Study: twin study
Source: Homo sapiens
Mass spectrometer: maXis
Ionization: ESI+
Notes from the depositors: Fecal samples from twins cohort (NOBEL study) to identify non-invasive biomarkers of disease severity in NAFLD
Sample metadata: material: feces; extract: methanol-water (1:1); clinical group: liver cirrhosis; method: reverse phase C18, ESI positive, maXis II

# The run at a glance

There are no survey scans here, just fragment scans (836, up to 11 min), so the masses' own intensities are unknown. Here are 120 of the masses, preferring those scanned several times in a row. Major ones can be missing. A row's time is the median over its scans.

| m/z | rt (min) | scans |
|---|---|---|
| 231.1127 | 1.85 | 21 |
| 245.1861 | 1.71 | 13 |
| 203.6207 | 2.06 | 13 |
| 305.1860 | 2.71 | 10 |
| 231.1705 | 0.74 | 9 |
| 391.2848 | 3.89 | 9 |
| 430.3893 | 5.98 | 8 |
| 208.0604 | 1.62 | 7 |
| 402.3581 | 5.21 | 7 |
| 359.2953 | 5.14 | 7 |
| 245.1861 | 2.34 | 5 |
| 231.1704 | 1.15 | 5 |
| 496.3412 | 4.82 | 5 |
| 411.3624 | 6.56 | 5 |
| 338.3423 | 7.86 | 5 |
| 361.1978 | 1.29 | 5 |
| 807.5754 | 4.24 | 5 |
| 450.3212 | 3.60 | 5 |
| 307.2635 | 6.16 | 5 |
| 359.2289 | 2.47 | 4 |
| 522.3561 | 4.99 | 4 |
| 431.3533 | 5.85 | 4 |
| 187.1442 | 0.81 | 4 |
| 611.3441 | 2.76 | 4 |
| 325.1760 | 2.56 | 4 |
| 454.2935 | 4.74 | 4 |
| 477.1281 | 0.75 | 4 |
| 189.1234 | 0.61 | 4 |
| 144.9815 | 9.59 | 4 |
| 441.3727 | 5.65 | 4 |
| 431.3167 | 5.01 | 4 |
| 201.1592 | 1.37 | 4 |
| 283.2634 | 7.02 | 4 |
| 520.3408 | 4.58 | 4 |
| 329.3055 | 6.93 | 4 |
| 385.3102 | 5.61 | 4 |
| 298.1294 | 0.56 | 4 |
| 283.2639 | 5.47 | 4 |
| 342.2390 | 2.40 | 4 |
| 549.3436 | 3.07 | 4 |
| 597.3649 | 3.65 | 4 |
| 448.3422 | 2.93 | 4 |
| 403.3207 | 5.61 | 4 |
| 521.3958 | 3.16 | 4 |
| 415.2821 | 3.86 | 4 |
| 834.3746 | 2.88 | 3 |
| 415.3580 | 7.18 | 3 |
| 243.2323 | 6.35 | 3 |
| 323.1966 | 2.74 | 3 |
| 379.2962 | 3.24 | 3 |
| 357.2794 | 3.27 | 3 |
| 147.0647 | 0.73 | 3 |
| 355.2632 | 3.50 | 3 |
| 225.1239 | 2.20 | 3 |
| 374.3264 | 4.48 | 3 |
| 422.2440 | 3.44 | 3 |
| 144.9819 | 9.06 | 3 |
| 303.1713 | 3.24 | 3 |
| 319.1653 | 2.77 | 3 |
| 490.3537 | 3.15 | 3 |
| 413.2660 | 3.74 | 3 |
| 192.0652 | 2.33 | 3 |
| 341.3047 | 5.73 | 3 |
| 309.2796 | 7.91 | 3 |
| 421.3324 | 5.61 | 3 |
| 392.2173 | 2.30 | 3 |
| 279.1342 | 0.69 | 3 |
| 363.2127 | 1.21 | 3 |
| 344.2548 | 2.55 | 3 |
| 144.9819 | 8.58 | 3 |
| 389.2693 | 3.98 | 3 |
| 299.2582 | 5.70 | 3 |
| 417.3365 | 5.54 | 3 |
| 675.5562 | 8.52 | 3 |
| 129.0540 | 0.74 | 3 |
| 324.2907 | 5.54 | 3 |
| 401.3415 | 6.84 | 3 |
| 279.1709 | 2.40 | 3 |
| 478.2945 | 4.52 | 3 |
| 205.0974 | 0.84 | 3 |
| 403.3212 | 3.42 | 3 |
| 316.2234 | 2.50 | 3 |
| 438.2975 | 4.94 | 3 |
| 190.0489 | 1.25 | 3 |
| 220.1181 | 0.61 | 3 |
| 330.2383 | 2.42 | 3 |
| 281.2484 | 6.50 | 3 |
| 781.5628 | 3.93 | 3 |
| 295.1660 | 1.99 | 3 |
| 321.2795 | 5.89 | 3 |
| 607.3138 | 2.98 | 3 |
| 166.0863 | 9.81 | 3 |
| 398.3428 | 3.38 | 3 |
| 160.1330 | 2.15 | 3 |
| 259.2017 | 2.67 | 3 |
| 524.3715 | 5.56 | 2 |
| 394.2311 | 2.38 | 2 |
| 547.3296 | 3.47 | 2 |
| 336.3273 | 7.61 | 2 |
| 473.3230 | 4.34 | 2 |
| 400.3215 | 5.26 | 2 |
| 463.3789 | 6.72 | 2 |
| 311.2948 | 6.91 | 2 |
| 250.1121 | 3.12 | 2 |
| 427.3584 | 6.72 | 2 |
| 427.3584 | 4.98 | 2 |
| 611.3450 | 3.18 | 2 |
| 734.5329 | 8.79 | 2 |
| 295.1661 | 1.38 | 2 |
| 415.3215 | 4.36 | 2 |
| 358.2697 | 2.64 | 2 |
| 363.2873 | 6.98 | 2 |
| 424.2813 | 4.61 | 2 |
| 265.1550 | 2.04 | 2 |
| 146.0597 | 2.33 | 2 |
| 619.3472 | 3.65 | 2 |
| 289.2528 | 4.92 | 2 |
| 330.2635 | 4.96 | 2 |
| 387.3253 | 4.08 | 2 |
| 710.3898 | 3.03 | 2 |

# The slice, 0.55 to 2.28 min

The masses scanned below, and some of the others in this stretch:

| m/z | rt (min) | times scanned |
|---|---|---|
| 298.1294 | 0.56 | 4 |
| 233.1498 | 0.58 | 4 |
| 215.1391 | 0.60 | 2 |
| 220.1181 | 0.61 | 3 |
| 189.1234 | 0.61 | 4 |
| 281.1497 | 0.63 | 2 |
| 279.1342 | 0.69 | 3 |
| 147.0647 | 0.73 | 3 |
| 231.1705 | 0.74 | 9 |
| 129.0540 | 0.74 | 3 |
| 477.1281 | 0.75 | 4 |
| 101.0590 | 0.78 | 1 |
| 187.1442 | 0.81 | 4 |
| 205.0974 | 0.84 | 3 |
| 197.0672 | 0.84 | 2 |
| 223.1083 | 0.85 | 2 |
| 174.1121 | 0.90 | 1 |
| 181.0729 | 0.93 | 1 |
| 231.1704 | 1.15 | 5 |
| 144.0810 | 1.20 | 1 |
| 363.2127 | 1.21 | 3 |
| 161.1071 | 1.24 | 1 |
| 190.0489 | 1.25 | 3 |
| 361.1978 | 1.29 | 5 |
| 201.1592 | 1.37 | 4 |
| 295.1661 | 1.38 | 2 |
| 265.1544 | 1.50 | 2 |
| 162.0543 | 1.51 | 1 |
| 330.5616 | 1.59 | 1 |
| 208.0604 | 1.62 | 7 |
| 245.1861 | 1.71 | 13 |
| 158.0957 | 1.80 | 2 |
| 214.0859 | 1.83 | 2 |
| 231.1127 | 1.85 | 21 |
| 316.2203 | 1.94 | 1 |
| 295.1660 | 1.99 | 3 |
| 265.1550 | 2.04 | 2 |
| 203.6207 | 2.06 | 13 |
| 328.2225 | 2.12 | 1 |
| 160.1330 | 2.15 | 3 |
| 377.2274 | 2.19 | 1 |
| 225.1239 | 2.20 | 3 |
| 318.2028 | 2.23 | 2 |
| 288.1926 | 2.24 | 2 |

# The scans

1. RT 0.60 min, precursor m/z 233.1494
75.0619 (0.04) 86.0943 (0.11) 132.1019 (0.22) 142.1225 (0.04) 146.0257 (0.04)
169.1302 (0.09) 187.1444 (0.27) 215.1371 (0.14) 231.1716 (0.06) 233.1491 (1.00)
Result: C10H21N2O4+; most likely C10H20N2O4 as [M+H]+. No structure assigned. Likely class: Carboxylic acids and derivatives.
Annotated peaks:
m/z 233.1491 C10H21N2O4+ (precursor)
m/z 215.1371 C10H19N2O3+ (H2O lost)
m/z 187.1444 C9H19N2O2+ (CH2O2 lost)
m/z 142.1225 C8H16NO+ (C2H5NO3 lost)
m/z 132.1019 C6H14NO2+
Ranked candidates for C10H20N2O4 [M+H]+:
2-[(3-amino-2-hydroxybutanoyl)amino]-4-methylpentanoic acid, CC(C)CC(NC(=O)C(O)C(C)N)C(=O)O 12%
Threonylleucine, CC(C)CC(NC(=O)C(N)C(C)O)C(=O)O 12%
Thr-Ile, CCC(C)C(NC(=O)C(N)C(C)O)C(=O)O 3%
not listed 73%

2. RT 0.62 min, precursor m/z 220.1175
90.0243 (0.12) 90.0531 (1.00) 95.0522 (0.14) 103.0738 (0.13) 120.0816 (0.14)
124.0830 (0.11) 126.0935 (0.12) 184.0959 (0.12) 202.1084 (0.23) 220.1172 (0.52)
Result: Ion formula C9H18NO5+; adduct and structure open. This scan alone may not settle the call.

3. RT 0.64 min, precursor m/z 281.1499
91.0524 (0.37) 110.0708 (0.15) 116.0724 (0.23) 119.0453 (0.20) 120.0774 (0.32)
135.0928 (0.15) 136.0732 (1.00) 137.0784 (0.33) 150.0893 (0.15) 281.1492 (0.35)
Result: Tentatively Tyrosyl-Valine, CC(C)C(NC(=O)C(N)Cc1ccc(O)cc1)C(=O)O or a related isomer (C14H20N2O4, [M+H]+).

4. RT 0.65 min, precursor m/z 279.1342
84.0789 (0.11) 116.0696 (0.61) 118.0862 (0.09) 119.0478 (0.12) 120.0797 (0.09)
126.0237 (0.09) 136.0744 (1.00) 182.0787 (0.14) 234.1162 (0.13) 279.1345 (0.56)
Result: [M+H]+ of C14H18N2O4; probably tyrosyl-proline, NC(Cc1ccc(O)cc1)C(=O)N1CCCC1C(=O)O or a near isomer. Likely class: Carboxylic acids and derivatives.
Annotated peaks:
m/z 279.1345 C14H19N2O4+ (precursor)
m/z 136.0744 C8H10NO+
m/z 120.0797 C8H10N+
m/z 119.0478 C8H7O+
m/z 118.0862 C5H12NO2+
m/z 116.0696 C5H10NO2+
Ranked candidates for C14H18N2O4 [M+H]+:
tyrosyl-proline, NC(Cc1ccc(O)cc1)C(=O)N1CCCC1C(=O)O 45%
not listed 55%

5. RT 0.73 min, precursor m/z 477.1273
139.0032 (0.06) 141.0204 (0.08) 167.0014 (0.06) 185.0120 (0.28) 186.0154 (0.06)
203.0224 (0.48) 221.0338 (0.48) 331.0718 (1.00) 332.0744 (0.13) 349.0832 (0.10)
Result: Reads as metal adduct ion.

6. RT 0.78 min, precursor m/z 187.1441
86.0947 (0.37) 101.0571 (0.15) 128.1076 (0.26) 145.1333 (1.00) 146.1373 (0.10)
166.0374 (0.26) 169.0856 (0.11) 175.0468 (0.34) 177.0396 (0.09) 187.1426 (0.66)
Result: Tentatively N-(5-acetamidopentyl)acetamide, CC(=O)NCCCCCNC(C)=O or a related isomer (C9H18N2O2, [M+H]+). Likely class: Carboxylic acids and derivatives.
Annotated peaks:
m/z 187.1426 C9H19N2O2+ (precursor)
m/z 145.1333 C7H17N2O+ (C2H2O lost)
m/z 128.1076 C7H14NO+ (C2H5NO lost)
Ranked candidates for C9H18N2O2 [M+H]+:
N-(5-acetamidopentyl)acetamide, CC(=O)NCCCCCNC(C)=O 45%
not listed 55%

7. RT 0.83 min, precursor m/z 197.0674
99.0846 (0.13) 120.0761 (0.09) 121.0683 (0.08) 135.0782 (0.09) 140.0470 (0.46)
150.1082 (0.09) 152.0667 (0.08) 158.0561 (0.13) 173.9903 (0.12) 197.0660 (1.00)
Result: C7H9N4O3+; most likely C7H8N4O3 as [M+H]+. No structure assigned.

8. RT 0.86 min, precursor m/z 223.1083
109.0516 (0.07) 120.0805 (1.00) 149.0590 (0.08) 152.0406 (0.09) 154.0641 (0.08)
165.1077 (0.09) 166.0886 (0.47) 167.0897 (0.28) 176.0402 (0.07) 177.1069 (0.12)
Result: Tentatively Glycyl-phenylalanine, NCC(=O)NC(Cc1ccccc1)C(=O)O or a related isomer (C11H14N2O3, [M+H]+). Likely class: Carboxylic acids and derivatives. This scan alone may not settle the call.
Annotated peaks:
m/z 149.0590 C9H9O2+ (C2H6N2O lost)
m/z 120.0805 C8H10N+

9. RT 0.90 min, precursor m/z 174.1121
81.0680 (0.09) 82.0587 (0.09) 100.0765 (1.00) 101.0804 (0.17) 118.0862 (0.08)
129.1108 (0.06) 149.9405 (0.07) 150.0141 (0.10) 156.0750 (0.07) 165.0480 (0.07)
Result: C8H16NO3+; most likely C8H15NO3 as [M+H]+. No structure assigned. This scan alone may not settle the call.
Annotated peaks:
m/z 118.0862 C5H12NO2+ (C3H4O lost)
m/z 100.0765 C5H10NO+ (C3H6O2 lost)

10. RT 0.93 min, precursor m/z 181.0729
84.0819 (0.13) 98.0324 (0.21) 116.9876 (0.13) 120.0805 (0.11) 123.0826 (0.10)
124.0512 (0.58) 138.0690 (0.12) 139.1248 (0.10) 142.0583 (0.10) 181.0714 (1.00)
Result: Ion formula C7H9N4O2+; adduct and structure open. This scan alone may not settle the call.

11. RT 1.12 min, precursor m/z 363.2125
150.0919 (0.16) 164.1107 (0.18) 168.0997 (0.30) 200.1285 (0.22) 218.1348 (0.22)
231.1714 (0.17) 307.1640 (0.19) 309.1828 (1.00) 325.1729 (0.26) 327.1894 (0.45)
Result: Losses from the precursor: 2 H2O to 327.1894, C5H8O4 to 231.1714. Small ions: 150.0919 C9H12NO+. No formula scored well. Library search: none.

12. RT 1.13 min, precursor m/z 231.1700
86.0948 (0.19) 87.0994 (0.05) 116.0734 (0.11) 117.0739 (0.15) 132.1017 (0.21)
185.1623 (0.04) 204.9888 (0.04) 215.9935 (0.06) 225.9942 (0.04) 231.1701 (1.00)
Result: C11H23N2O3+; most likely C11H22N2O3 as [M+H]+. No structure assigned.

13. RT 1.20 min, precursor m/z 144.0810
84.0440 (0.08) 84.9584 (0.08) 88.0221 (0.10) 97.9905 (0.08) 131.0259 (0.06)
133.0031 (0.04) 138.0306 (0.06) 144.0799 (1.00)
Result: Ion formula probably C10H10N+. This scan alone may not settle the call.

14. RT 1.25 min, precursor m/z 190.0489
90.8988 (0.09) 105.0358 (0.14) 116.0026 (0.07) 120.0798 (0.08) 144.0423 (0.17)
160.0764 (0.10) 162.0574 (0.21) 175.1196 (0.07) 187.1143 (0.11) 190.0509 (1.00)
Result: Ion formula C10H8NO3+; adduct and structure open. This scan alone may not settle the call.

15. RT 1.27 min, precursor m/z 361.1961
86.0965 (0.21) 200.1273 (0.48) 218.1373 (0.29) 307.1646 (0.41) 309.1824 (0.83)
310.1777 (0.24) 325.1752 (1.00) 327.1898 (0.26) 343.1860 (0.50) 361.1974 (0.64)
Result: Losses from the precursor: H2O to 343.1860, 2 H2O to 325.1752, 3 H2O to 307.1646. Small ions: 86.0965 C5H12N+. No formula scored well. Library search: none.

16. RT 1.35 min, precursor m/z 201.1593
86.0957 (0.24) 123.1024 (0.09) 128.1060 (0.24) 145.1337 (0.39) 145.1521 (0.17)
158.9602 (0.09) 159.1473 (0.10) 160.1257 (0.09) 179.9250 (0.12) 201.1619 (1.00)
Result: Losses from the precursor: C2H2O to 159.1473. Small ions: 145.1337 C7H17N2O+, 86.0957 C5H12N+. No formula scored well. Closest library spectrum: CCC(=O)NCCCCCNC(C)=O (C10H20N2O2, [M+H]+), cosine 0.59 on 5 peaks; too weak to name it.

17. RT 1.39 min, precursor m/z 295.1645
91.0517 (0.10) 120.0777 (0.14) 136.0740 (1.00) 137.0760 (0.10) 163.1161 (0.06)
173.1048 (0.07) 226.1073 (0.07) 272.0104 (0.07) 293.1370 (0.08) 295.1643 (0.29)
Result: Ion formula C15H23N2O4+; adduct and structure open. This scan alone may not settle the call.

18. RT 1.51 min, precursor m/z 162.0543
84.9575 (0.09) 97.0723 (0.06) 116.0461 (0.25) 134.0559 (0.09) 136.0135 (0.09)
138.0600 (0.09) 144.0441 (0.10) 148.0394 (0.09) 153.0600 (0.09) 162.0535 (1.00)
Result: Ion formula C9H8NO2+; adduct and structure open. May be an in-source fragment.

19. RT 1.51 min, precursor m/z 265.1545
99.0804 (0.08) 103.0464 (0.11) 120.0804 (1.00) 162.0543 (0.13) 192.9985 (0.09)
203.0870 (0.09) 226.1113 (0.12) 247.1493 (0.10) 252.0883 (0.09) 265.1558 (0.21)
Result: C14H21N2O3+; most likely C14H20N2O3 as [M+H]+. No structure assigned. Likely class: Carboxylic acids and derivatives.
Annotated peaks:
m/z 265.1558 C14H21N2O3+ (precursor)
m/z 162.0543 C9H8NO2+
m/z 120.0804 C8H10N+
m/z 99.0804 C6H11O+

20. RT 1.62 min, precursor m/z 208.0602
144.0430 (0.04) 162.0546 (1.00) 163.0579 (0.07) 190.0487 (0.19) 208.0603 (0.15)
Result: Ion formula C10H10NO4+; adduct and structure open.
Annotated peaks:
m/z 208.0603 C10H10NO4+ (precursor)
m/z 190.0487 C10H8NO3+ (H2O lost)
m/z 162.0546 C9H8NO2+ (CH2O2 lost)
m/z 144.0430 C9H6NO+ (CH2O2 + H2O lost)

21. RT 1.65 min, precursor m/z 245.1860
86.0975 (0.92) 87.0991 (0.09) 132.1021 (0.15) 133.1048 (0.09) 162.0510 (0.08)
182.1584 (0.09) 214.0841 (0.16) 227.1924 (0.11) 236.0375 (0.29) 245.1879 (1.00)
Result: Small ions: 132.1021 C6H14NO2+. No formula scored well. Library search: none.

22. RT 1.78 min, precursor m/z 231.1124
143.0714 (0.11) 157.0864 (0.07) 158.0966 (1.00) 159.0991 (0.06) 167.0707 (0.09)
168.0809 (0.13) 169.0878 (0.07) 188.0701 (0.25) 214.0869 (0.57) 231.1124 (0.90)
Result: [M+H]+, C13H14N2O2, CC1NC(C(=O)O)Cc2c1[nH]c1ccccc21, Tetrahydroharman-3-carboxylic acid [level 2]. Belongs to Harmala alkaloids.
Annotated peaks:
m/z 231.1124 C13H15N2O2+ (precursor)
m/z 214.0869 C13H12NO2+ (NH3 lost)
m/z 188.0701 C11H10NO2+ (C2H5N lost)
m/z 168.0809 C12H10N+ (CH5NO2 lost)
m/z 158.0966 C11H12N+ (C2H3NO2 lost)
m/z 143.0714 C10H9N+•

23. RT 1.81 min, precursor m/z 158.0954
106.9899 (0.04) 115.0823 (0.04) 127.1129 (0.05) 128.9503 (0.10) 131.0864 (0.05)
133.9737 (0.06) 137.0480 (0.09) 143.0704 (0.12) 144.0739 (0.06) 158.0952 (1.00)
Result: Ion formula probably C11H12N+. This scan alone may not settle the call.

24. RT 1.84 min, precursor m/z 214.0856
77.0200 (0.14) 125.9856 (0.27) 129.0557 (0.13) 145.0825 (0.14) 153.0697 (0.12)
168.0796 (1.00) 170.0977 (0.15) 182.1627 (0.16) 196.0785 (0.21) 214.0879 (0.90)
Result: Appears at about the same time as scan 22, and together they fit one molecule, C13H14N2O2, as [M+H]+ there and [M+H-NH3]+ here. From this scan alone: Losses from the precursor: CH2O2 to 168.0796. Formula candidates: C13H12NO2+ 0.65. Under C13H12NO2+: assigned product ions: 168.0796 C12H10N+, 153.0697 C12H9+. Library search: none.

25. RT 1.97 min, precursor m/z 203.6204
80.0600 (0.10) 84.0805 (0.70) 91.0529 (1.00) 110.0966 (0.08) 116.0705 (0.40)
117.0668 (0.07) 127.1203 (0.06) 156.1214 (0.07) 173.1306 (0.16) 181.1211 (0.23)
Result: No formula scored well. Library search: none.

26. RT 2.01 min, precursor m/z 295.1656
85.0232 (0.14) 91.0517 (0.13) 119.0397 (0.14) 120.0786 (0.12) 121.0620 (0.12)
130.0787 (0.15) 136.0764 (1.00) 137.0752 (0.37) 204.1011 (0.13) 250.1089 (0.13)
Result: Tentatively H-Tyr-Leu-OH, CC(C)CC(NC(=O)C(N)Cc1ccc(O)cc1)C(=O)O or a related isomer (C15H22N2O4, [M+H]+).

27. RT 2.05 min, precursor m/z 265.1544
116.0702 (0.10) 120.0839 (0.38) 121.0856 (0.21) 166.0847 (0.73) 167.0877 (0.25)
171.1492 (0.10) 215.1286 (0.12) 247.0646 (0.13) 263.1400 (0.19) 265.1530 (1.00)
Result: C14H21N2O3+; most likely C14H20N2O3 as [M+H]+. No structure assigned.

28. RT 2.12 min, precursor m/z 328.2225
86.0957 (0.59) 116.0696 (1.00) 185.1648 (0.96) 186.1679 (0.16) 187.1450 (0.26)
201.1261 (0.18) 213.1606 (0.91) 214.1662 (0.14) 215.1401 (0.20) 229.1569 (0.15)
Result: C16H30N3O4+; most likely C16H29N3O4 as [M+H]+. No structure assigned. Likely class: Carboxylic acids and derivatives.
Annotated peaks:
m/z 229.1569 C14H19N3+•
m/z 215.1401 C13H17N3+•
m/z 213.1606 C11H21N2O2+
m/z 201.1261 C14H17O+
m/z 185.1648 C10H21N2O+
m/z 116.0696 C5H10NO2+
m/z 86.0957 C5H12N+
Ranked candidates for C16H29N3O4 [M+H]+:
Val-Leu-Pro, CC(C)CC(NC(=O)C(N)C(C)C)C(=O)N1CCCC1C(=O)O 29%
Val-Ile-Pro, CCC(C)C(NC(=O)C(N)C(C)C)C(=O)N1CCCC1C(=O)O 14%
Ile-Val-Pro, CCC(C)C(N)C(=O)NC(C(=O)N1CCCC1C(=O)O)C(C)C 6%
Leu-Val-Pro, CC(C)CC(N)C(=O)NC(C(=O)N1CCCC1C(=O)O)C(C)C 5%
not listed 46%

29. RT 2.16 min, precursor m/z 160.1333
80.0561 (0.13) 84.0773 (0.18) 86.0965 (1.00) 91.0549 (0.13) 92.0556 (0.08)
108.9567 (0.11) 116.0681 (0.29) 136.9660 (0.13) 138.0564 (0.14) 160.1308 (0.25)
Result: Ion formula C8H18NO2+; adduct and structure open.

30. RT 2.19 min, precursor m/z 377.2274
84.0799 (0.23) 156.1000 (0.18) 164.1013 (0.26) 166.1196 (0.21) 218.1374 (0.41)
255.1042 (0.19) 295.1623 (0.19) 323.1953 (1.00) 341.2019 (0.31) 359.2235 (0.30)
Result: Losses from the precursor: 3 H2O to 323.1953. Small ions: 84.0799 C5H10N+. No formula scored well. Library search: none.

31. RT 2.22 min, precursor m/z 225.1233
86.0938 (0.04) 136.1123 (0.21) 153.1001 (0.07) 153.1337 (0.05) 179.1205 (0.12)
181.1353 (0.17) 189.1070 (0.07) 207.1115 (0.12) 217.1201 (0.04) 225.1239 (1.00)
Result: C11H17N2O3+; most likely C11H16N2O3 as [M+H]+. No structure assigned.

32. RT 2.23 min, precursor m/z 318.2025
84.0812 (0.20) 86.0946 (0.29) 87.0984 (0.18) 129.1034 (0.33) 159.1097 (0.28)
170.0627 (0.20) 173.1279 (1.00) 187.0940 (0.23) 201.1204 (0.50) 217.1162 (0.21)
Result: Ion formula probably C14H28N3O5+. This scan alone may not settle the call.

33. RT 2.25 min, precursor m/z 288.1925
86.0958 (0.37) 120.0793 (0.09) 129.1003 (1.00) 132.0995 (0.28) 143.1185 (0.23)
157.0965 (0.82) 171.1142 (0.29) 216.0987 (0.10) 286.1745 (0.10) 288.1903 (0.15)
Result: Ion formula probably C13H26N3O4+. This scan alone may not settle the call.

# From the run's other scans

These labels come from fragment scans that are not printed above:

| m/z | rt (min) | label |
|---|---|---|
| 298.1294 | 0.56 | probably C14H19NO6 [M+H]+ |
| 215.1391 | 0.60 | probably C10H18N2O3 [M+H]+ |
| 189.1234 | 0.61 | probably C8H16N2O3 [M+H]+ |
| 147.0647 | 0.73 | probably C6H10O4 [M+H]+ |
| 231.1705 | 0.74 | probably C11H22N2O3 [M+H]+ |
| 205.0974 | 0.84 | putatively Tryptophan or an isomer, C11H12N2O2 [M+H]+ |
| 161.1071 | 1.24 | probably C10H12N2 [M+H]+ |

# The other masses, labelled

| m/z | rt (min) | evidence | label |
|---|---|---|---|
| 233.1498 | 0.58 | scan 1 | probably C10H20N2O4 [M+H]+ |
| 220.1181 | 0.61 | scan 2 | probably C9H18NO5+ |
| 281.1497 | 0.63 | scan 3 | tentatively Tyrosyl-Valine or an isomer, C14H20N2O4 [M+H]+ |
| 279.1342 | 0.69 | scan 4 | likely tyrosyl-proline or an isomer, C14H18N2O4 [M+H]+ |
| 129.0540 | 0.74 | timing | probably [M+H-H2O]+ of the molecule that gives 147.0647 (C6H10O4) |
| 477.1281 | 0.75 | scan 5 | probably a metal adduct ion |
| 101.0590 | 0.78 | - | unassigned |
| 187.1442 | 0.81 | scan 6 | tentatively N-(5-acetamidopentyl)acetamide or an isomer, C9H18N2O2 [M+H]+ |
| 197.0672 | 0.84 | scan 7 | probably C7H8N4O3 [M+H]+ |
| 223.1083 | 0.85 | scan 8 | tentatively Glycyl-phenylalanine or an isomer, C11H14N2O3 [M+H]+ |
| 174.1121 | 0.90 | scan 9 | probably C8H15NO3 [M+H]+ |
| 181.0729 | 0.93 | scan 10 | probably C7H9N4O2+ |
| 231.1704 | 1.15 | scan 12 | probably C11H22N2O3 [M+H]+ |
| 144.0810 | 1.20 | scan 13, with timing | probably [M+H-NH3]+ of the molecule that gives 161.1071 (C10H12N2) |
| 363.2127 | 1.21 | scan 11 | unassigned |
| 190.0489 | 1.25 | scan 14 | probably C10H8NO3+ |
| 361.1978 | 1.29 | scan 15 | unassigned |
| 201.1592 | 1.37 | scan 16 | unassigned |
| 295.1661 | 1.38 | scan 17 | probably C15H23N2O4+ |
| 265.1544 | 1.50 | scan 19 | probably C14H20N2O3 [M+H]+ |
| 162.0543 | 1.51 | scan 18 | probably C9H8NO2+ |
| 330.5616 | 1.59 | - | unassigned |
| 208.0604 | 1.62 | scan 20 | C10H10NO4+ |
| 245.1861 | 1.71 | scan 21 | unassigned |
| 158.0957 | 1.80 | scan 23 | tentatively C11H12N+ |
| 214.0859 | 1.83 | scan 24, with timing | probably [M+H-NH3]+ of the molecule that gives 231.1127 (putatively Tetrahydroharman-3-carboxylic acid) |
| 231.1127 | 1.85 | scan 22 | putatively Tetrahydroharman-3-carboxylic acid, C13H14N2O2 [M+H]+ |
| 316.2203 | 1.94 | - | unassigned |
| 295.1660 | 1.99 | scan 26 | tentatively H-Tyr-Leu-OH or an isomer, C15H22N2O4 [M+H]+ |
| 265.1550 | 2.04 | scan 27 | probably C14H20N2O3 [M+H]+ |
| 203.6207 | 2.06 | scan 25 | unassigned |
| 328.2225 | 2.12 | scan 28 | probably C16H29N3O4 [M+H]+ |
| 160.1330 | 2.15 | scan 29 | probably C8H18NO2+ |
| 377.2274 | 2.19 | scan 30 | unassigned |
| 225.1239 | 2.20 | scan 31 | probably C11H16N2O3 [M+H]+ |
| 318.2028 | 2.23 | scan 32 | tentatively C14H28N3O5+ |
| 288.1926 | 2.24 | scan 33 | tentatively C13H26N3O4+ |

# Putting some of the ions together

- At 0.73 min, 2 masses probably come from one molecule, C6H10O4: 147.0647 [M+H]+ and 129.0540 [M+H-H2O]+.
- At 1.24 min, 2 masses probably come from one molecule, C10H12N2: 161.1071 [M+H]+ and 144.0810 [M+H-NH3]+.
- At 1.85 min, 2 masses probably come from one molecule, putatively Tetrahydroharman-3-carboxylic acid (C13H14N2O2): 231.1127 [M+H]+ and 214.0859 [M+H-NH3]+.